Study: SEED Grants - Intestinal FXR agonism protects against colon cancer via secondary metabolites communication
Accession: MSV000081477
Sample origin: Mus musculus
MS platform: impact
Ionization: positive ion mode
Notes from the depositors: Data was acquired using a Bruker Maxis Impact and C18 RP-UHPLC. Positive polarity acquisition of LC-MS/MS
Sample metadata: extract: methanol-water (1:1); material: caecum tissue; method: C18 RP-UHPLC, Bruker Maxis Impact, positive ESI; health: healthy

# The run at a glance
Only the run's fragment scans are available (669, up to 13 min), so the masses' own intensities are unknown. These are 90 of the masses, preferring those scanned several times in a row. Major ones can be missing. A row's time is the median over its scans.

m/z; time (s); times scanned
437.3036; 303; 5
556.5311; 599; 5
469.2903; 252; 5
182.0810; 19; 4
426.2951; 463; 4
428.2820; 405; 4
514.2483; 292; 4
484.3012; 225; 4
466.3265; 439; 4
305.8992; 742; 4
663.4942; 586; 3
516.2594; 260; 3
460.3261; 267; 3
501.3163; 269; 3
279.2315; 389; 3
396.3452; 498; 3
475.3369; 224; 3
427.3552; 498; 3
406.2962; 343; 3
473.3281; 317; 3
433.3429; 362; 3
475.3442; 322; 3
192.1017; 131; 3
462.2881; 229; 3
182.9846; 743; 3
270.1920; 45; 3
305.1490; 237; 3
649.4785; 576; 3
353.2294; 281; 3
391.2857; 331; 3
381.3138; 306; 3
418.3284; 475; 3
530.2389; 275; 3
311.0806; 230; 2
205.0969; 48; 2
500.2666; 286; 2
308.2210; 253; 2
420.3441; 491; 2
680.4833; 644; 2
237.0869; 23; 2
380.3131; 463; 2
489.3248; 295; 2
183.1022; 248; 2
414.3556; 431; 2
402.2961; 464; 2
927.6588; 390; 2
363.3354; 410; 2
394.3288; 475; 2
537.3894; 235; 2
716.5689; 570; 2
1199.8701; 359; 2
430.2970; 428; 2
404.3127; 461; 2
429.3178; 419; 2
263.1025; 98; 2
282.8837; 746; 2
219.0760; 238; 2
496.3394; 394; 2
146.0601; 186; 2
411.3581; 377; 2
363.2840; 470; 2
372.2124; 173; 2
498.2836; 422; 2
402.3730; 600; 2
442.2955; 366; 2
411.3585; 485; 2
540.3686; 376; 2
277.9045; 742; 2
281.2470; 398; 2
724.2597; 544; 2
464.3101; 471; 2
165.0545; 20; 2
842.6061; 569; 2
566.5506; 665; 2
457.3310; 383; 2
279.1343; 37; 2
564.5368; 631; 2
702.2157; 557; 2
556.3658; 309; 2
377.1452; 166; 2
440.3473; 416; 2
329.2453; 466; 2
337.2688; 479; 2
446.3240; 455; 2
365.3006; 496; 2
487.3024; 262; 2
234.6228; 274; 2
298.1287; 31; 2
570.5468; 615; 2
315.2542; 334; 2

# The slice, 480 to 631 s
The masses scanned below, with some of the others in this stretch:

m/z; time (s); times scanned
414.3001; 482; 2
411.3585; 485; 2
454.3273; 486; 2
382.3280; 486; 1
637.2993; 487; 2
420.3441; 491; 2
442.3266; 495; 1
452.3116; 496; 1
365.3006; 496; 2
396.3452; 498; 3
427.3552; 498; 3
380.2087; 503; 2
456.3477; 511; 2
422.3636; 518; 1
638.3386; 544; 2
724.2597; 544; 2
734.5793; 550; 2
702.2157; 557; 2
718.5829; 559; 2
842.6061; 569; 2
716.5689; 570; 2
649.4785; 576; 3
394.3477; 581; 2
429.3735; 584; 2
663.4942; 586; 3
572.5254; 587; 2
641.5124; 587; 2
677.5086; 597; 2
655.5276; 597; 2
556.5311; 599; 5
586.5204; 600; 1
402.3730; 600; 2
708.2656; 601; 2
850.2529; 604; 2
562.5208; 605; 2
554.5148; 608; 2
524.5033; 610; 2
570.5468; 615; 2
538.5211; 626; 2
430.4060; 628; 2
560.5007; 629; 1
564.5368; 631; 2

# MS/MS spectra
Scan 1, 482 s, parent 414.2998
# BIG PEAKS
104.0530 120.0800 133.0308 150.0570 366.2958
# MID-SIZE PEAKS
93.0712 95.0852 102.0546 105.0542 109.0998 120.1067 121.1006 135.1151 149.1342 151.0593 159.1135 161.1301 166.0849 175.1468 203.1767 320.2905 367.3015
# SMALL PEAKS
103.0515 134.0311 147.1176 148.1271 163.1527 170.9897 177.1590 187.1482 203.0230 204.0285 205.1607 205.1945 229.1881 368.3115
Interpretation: Lipid FA 18:1 amide of methionine (C23H43NO3S, [M+H]+); chains and positions are not fixed. Estimated probability 0.90.
Annotated peaks: m/z 205.1945 C15H25+ | m/z 187.1482 C14H19+ | m/z 175.1468 C13H19+ | m/z 166.0849 C9H12NO2+ | m/z 150.0570 C5H12NO2S+ | m/z 149.1342 C11H17+ | m/z 135.1151 C10H15+ | m/z 133.0308 C5H9O2S+ | m/z 121.1006 C9H13+ | m/z 120.0800 C8H10N+ | m/z 109.0998 C8H13+ | m/z 104.0530 C4H10NS+ | m/z 102.0546 C4H8NO2+ | m/z 95.0852 C7H11+ | m/z 93.0712 C7H9+

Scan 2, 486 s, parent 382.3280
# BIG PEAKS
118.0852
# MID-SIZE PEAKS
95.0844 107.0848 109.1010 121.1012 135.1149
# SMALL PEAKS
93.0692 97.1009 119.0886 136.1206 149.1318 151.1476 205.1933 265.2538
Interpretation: A weak lead: FA 18:1 amide of norvaline, C23H43NO3, [M+H]+. Estimated probability 0.55.
Annotated peaks: m/z 135.1149 C10H15+ | m/z 121.1012 C9H13+ | m/z 118.0852 C5H12NO2+ | m/z 109.1010 C8H13+ | m/z 107.0848 C8H11+ | m/z 95.0844 C7H11+ | m/z 93.0692 C7H9+

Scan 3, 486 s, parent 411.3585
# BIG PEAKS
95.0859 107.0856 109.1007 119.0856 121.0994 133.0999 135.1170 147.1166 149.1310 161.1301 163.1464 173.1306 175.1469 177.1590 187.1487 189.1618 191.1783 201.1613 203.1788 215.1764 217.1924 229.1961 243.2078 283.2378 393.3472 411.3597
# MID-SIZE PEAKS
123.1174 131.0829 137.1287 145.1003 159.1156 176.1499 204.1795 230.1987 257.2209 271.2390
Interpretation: The ion is C29H47O+. A better scan would help confirm this. Estimated probability 0.95.
Annotated peaks: m/z 411.3597 precursor | m/z 393.3472 C29H45+ (loss of H2O) | m/z 271.2390 C20H31+ | m/z 243.2078 C18H27+ | m/z 229.1961 C17H25+ | m/z 203.1788 C15H23+ | m/z 201.1613 C15H21+ | m/z 191.1783 C14H23+ | m/z 189.1618 C14H21+ | m/z 187.1487 C14H19+ | m/z 175.1469 C13H19+ | m/z 173.1306 C13H17+ | m/z 163.1464 C12H19+ | m/z 159.1156 C12H15+ | m/z 149.1310 C11H17+ | m/z 147.1166 C11H15+ | m/z 145.1003 C11H13+ | m/z 135.1170 C10H15+ | m/z 133.0999 C10H13+ | m/z 123.1174 C9H15+ | m/z 121.0994 C9H13+ | m/z 119.0856 C9H11+ | m/z 109.1007 C8H13+ | m/z 107.0856 C8H11+ | m/z 95.0859 C7H11+

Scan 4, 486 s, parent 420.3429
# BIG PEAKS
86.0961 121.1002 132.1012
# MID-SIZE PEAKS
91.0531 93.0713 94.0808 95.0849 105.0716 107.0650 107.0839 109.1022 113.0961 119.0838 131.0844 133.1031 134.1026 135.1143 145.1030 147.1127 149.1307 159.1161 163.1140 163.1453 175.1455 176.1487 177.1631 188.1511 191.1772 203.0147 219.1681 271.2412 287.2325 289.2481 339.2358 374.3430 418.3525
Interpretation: C26H46NO3+; most likely C26H45NO3 as [M+H]+. No structure assigned. A better scan would help confirm this. Estimated probability 0.78.
Annotated peaks: m/z 374.3430 C25H44NO+ (loss of CH2O2) | m/z 271.2412 C20H31+ | m/z 191.1772 C14H23+ | m/z 177.1631 C13H21+ | m/z 159.1161 C12H15+ | m/z 149.1307 C11H17+ | m/z 145.1030 C11H13+ | m/z 132.1012 C6H14NO2+ | m/z 131.0844 C10H11+ | m/z 121.1002 C9H13+ | m/z 119.0838 C9H11+ | m/z 113.0961 C7H13O+ | m/z 109.1022 C8H13+ | m/z 107.0839 C8H11+ | m/z 105.0716 C8H9+ | m/z 95.0849 C7H11+ | m/z 93.0713 C7H9+ | m/z 91.0531 C7H7+ | m/z 86.0961 C5H12N+

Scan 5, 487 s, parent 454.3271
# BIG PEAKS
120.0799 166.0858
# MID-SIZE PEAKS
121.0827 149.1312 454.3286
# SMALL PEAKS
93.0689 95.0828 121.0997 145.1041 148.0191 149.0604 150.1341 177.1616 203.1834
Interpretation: The ion is C29H44NO3+. Estimated probability 1.00.
Annotated peaks: m/z 454.3286 precursor | m/z 166.0858 C9H12NO2+ | m/z 149.1312 C11H17+ | m/z 121.0997 C9H13+ | m/z 120.0799 C8H10N+

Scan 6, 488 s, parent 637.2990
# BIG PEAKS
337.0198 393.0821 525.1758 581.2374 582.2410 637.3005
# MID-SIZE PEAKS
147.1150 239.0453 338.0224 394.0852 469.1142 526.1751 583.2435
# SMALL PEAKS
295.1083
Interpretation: Best ion formula, uncertain: C33H51O8P2+. Estimated probability 0.58.
Ranked candidates for C33H50O8P2 [M+H]+: CC(C)(C)c1ccc(OP2(=O)OCC3(CO2)COP(=O)(Oc2ccc(C(C)(C)C)cc2C(C)(C)C)OC3)c(C(C)(C)C)c1, p=0.47 | other, p=0.53
Annotated peaks: m/z 637.3005 precursor | m/z 581.2374 C29H43O8P2+ (loss of C4H8) | m/z 525.1758 C25H35O8P2+ | m/z 469.1142 C21H27O8P2+ | m/z 393.0821 C15H23O8P2+ | m/z 147.1150 C11H15+

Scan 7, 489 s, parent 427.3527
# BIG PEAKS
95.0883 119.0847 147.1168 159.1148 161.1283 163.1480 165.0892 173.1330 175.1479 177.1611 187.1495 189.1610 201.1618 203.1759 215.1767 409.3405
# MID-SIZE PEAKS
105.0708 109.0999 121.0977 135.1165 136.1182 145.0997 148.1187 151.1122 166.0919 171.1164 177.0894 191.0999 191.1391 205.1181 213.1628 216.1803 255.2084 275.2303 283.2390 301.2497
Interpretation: Best ion formula, uncertain: C29H47O2+. A better scan would help confirm this. Estimated probability 0.82.
Ranked candidates for C29H46O2 [M+H]+: Cholesta-3,5-dien-3-ol acetate, CC(=O)OC1=CC2=CCC3C(CCC4(C)C(C(C)CCCC(C)C)CCC34)C2(C)CC1, p=0.25 | CC(C)=CCCC(C)=CCCC(C)CCCC1(C)CCc2c(C)c(O)c(C)c(C)c2O1, p=0.07 | other, p=0.68
Annotated peaks: m/z 301.2497 C21H33O+ | m/z 283.2390 C21H31+ | m/z 255.2084 C19H27+ | m/z 213.1628 C16H21+ | m/z 201.1618 C15H21+ | m/z 187.1495 C14H19+ | m/z 177.0894 C11H13O2+ | m/z 175.1479 C13H19+ | m/z 173.1330 C13H17+ | m/z 171.1164 C13H15+ | m/z 165.0892 C10H13O2+ | m/z 163.1480 C12H19+ | m/z 151.1122 C10H15O+ | m/z 147.1168 C11H15+ | m/z 145.0997 C11H13+ | m/z 135.1165 C10H15+ | m/z 119.0847 C9H11+ | m/z 109.0999 C8H13+ | m/z 105.0708 C8H9+

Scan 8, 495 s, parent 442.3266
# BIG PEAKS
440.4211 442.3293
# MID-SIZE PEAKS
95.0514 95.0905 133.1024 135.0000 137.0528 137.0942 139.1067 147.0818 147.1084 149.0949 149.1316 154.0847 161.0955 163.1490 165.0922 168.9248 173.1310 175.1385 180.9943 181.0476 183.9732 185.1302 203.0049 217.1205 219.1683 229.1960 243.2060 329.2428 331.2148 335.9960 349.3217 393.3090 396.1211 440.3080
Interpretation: Elutes with scan 4, and the two masses fit one molecule, C26H45NO3, as [M+H]+ there and [M+Na]+ here. That would make the ion C26H45NNaO3+.

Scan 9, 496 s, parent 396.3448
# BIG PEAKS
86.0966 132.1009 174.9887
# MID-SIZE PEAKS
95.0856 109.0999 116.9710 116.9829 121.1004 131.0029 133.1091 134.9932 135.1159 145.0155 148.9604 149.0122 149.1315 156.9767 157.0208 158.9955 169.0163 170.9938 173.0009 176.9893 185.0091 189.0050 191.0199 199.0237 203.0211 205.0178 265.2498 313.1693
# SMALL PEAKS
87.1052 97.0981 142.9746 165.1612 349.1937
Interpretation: A weak lead: FA 18:1 amide of leucine, C24H45NO3, [M+H]+. Estimated probability 0.59.
Annotated peaks: m/z 265.2498 C18H33O+ | m/z 149.1315 C11H17+ | m/z 135.1159 C10H15+ | m/z 132.1009 C6H14NO2+ | m/z 121.1004 C9H13+ | m/z 109.0999 C8H13+ | m/z 95.0856 C7H11+ | m/z 86.0966 C5H12N+

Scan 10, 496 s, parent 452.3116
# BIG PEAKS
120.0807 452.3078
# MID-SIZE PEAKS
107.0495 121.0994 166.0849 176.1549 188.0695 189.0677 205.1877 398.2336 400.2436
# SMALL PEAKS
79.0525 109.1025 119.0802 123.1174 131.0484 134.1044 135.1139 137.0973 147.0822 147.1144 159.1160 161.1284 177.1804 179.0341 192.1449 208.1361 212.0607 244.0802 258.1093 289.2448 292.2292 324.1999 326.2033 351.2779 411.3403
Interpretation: Best ion formula, uncertain: C27H43NNaO3+. Another ion of the same compound would help confirm this. Estimated probability 0.81.
Annotated peaks: m/z 292.2292 C18H30NO2+ | m/z 147.0822 C10H11O+ | m/z 137.0973 C9H13O+ | m/z 123.1174 C9H15+ | m/z 120.0807 C8H10N+ | m/z 109.1025 C8H13+ | m/z 107.0495 C7H7O+

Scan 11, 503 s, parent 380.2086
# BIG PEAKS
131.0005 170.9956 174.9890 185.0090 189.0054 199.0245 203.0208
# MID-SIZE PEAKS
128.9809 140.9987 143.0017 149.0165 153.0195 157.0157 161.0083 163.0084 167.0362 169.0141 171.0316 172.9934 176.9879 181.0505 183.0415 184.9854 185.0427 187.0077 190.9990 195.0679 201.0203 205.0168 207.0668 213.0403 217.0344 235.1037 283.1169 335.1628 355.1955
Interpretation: Likely metal adduct ion. Estimated probability 0.60.

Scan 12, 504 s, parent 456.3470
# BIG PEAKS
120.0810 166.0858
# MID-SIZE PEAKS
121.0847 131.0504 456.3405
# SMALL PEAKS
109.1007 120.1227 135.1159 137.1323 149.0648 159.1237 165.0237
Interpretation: A weak lead: FA 20:2 amide of phenylalanine, C29H45NO3, [M+H]+. Estimated probability 0.62.
Annotated peaks: m/z 166.0858 C9H12NO2+ | m/z 131.0504 C9H7O+ | m/z 120.0810 C8H10N+

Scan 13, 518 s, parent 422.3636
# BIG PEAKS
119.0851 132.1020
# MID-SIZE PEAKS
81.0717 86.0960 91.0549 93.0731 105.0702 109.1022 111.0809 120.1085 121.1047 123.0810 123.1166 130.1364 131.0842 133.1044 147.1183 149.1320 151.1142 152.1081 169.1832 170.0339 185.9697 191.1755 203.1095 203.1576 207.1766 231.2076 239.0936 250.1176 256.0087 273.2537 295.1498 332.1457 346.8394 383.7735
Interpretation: The ion is C26H48NO3+. Estimated probability 0.99.
Annotated peaks: m/z 207.1766 C14H23O+ | m/z 152.1081 C9H14NO+ | m/z 149.1320 C11H17+ | m/z 147.1183 C11H15+ | m/z 132.1020 C6H14NO2+ | m/z 131.0842 C10H11+ | m/z 123.1166 C9H15+ | m/z 123.0810 C8H11O+ | m/z 119.0851 C9H11+ | m/z 111.0809 C7H11O+ | m/z 109.1022 C8H13+ | m/z 105.0702 C8H9+ | m/z 91.0549 C7H7+ | m/z 86.0960 C5H12N+ | m/z 81.0717 C6H9+

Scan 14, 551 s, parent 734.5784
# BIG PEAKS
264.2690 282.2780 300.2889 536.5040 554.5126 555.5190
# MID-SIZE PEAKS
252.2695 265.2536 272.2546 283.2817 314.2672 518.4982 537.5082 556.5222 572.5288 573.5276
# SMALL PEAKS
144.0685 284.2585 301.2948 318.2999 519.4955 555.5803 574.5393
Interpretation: C40H80NO10+; most likely C40H79NO10 as [M+H]+. No structure assigned. Estimated probability 0.94.
Annotated peaks: m/z 573.5276 C38H69O3+ | m/z 572.5288 C34H70NO5+ | m/z 555.5190 C38H67O2+ | m/z 554.5126 C34H68NO4+ | m/z 536.5040 C34H66NO3+ | m/z 318.2999 C18H40NO3+ | m/z 314.2672 C18H36NO3+ | m/z 300.2889 C18H38NO2+ | m/z 282.2780 C18H36NO+ | m/z 265.2536 C18H33O+ | m/z 264.2690 C18H34N+ | m/z 252.2695 C17H34N+

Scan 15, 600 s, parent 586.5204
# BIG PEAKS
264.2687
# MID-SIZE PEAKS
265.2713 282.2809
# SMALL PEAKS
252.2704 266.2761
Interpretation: C38H68NO3+; most likely C38H67NO3 as [M+H]+. No structure assigned. Estimated probability 0.98.
Annotated peaks: m/z 282.2809 C18H36NO+ | m/z 264.2687 C18H34N+

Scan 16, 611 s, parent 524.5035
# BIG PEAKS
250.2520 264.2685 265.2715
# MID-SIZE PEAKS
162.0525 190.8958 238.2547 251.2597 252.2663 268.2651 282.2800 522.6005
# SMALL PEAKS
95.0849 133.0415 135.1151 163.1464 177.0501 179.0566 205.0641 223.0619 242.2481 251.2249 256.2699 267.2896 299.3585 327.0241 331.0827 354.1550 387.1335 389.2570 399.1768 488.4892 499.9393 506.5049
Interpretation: C33H66NO3+; most likely C33H65NO3 as [M+H]+. No structure assigned. Estimated probability 0.95.
Annotated peaks: m/z 282.2800 C18H36NO+ | m/z 268.2651 C17H34NO+ | m/z 264.2685 C18H34N+ | m/z 252.2663 C17H34N+ | m/z 250.2520 C17H32N+ | m/z 238.2547 C16H32N+

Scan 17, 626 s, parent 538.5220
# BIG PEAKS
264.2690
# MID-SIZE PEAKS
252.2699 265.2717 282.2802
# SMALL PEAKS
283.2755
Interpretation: Probably Cer 34:1;O2, C34H67NO3, as [M+H]+. Estimated probability 0.77.
Annotated peaks: m/z 282.2802 C18H36NO+ | m/z 264.2690 C18H34N+ | m/z 252.2699 C17H34N+

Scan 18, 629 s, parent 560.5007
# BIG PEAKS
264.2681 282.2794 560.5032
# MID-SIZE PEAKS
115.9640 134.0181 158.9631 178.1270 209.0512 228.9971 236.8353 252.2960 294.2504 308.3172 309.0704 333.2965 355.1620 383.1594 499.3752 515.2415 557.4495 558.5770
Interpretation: Comes out with scan 17, and together they fit one molecule, C34H67NO3, as [M+H]+ there and [M+Na]+ here. Probably Cer 34:1;O2, C34H67NO3, as [M+Na]+. Another ion of the same compound would help confirm this. Estimated probability 0.72.
Annotated peaks: m/z 560.5032 precursor | m/z 282.2794 C18H36NO+

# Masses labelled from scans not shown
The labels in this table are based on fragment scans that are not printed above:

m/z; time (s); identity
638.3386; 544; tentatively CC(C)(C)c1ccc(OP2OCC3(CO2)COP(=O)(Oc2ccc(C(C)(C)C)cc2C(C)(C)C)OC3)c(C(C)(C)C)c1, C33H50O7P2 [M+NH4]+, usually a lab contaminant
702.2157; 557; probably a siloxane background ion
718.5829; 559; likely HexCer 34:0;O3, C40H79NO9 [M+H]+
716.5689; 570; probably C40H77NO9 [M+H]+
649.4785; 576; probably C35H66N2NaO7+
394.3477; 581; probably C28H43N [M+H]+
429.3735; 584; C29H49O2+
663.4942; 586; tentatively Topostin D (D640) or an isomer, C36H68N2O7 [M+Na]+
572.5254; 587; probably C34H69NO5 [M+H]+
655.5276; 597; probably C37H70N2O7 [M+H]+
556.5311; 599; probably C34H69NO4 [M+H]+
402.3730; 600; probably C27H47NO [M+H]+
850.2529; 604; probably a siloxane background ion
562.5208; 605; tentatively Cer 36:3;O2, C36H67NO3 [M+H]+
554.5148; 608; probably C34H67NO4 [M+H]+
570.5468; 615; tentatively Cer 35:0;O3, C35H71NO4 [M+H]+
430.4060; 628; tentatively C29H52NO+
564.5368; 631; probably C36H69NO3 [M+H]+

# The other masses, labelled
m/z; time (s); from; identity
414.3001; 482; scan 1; FA 18:1 amide of methionine, C23H43NO3S [M+H]+
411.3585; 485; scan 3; probably C29H47O+
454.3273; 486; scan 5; C29H44NO3+
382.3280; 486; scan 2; tentatively FA 18:1 amide of norvaline, C23H43NO3 [M+H]+
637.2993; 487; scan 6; tentatively C33H51O8P2+
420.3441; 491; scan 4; probably C26H45NO3 [M+H]+
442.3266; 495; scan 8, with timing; probably [M+Na]+ of the molecule that gives 420.3441 (C26H45NO3)
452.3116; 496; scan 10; tentatively C27H43NNaO3+
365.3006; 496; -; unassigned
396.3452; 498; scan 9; tentatively FA 18:1 amide of leucine, C24H45NO3 [M+H]+
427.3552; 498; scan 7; tentatively C29H47O2+
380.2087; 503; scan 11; probably a metal adduct ion
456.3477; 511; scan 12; tentatively FA 20:2 amide of phenylalanine, C29H45NO3 [M+H]+
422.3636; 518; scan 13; C26H48NO3+
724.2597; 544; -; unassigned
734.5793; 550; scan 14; probably C40H79NO10 [M+H]+
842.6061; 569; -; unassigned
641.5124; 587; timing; probably [M+H]+ of the molecule that gives 663.4942 (tentatively Topostin D (D640) or an isomer)
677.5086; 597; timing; probably [M+Na]+ of the molecule that gives 655.5276 (C37H70N2O7)
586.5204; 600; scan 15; probably C38H67NO3 [M+H]+
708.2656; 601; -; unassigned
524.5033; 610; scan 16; probably C33H65NO3 [M+H]+
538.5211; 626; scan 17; likely Cer 34:1;O2, C34H67NO3 [M+H]+
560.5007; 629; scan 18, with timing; probably [M+Na]+ of the molecule that gives 538.5211 (likely Cer 34:1;O2)

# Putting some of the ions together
- At 491 s, 2 masses probably come from one molecule, C26H45NO3: 420.3441 [M+H]+ and 442.3266 [M+Na]+.
- At 586 s, 2 masses probably come from one molecule, tentatively Topostin D (D640) or an isomer (C36H68N2O7): 663.4942 [M+Na]+ and 641.5124 [M+H]+.
- At 597 s, 2 masses probably come from one molecule, C37H70N2O7: 655.5276 [M+H]+ and 677.5086 [M+Na]+.
- At 626 s, 2 masses probably come from one molecule, likely Cer 34:1;O2 (C34H67NO3): 538.5211 [M+H]+ and 560.5007 [M+Na]+.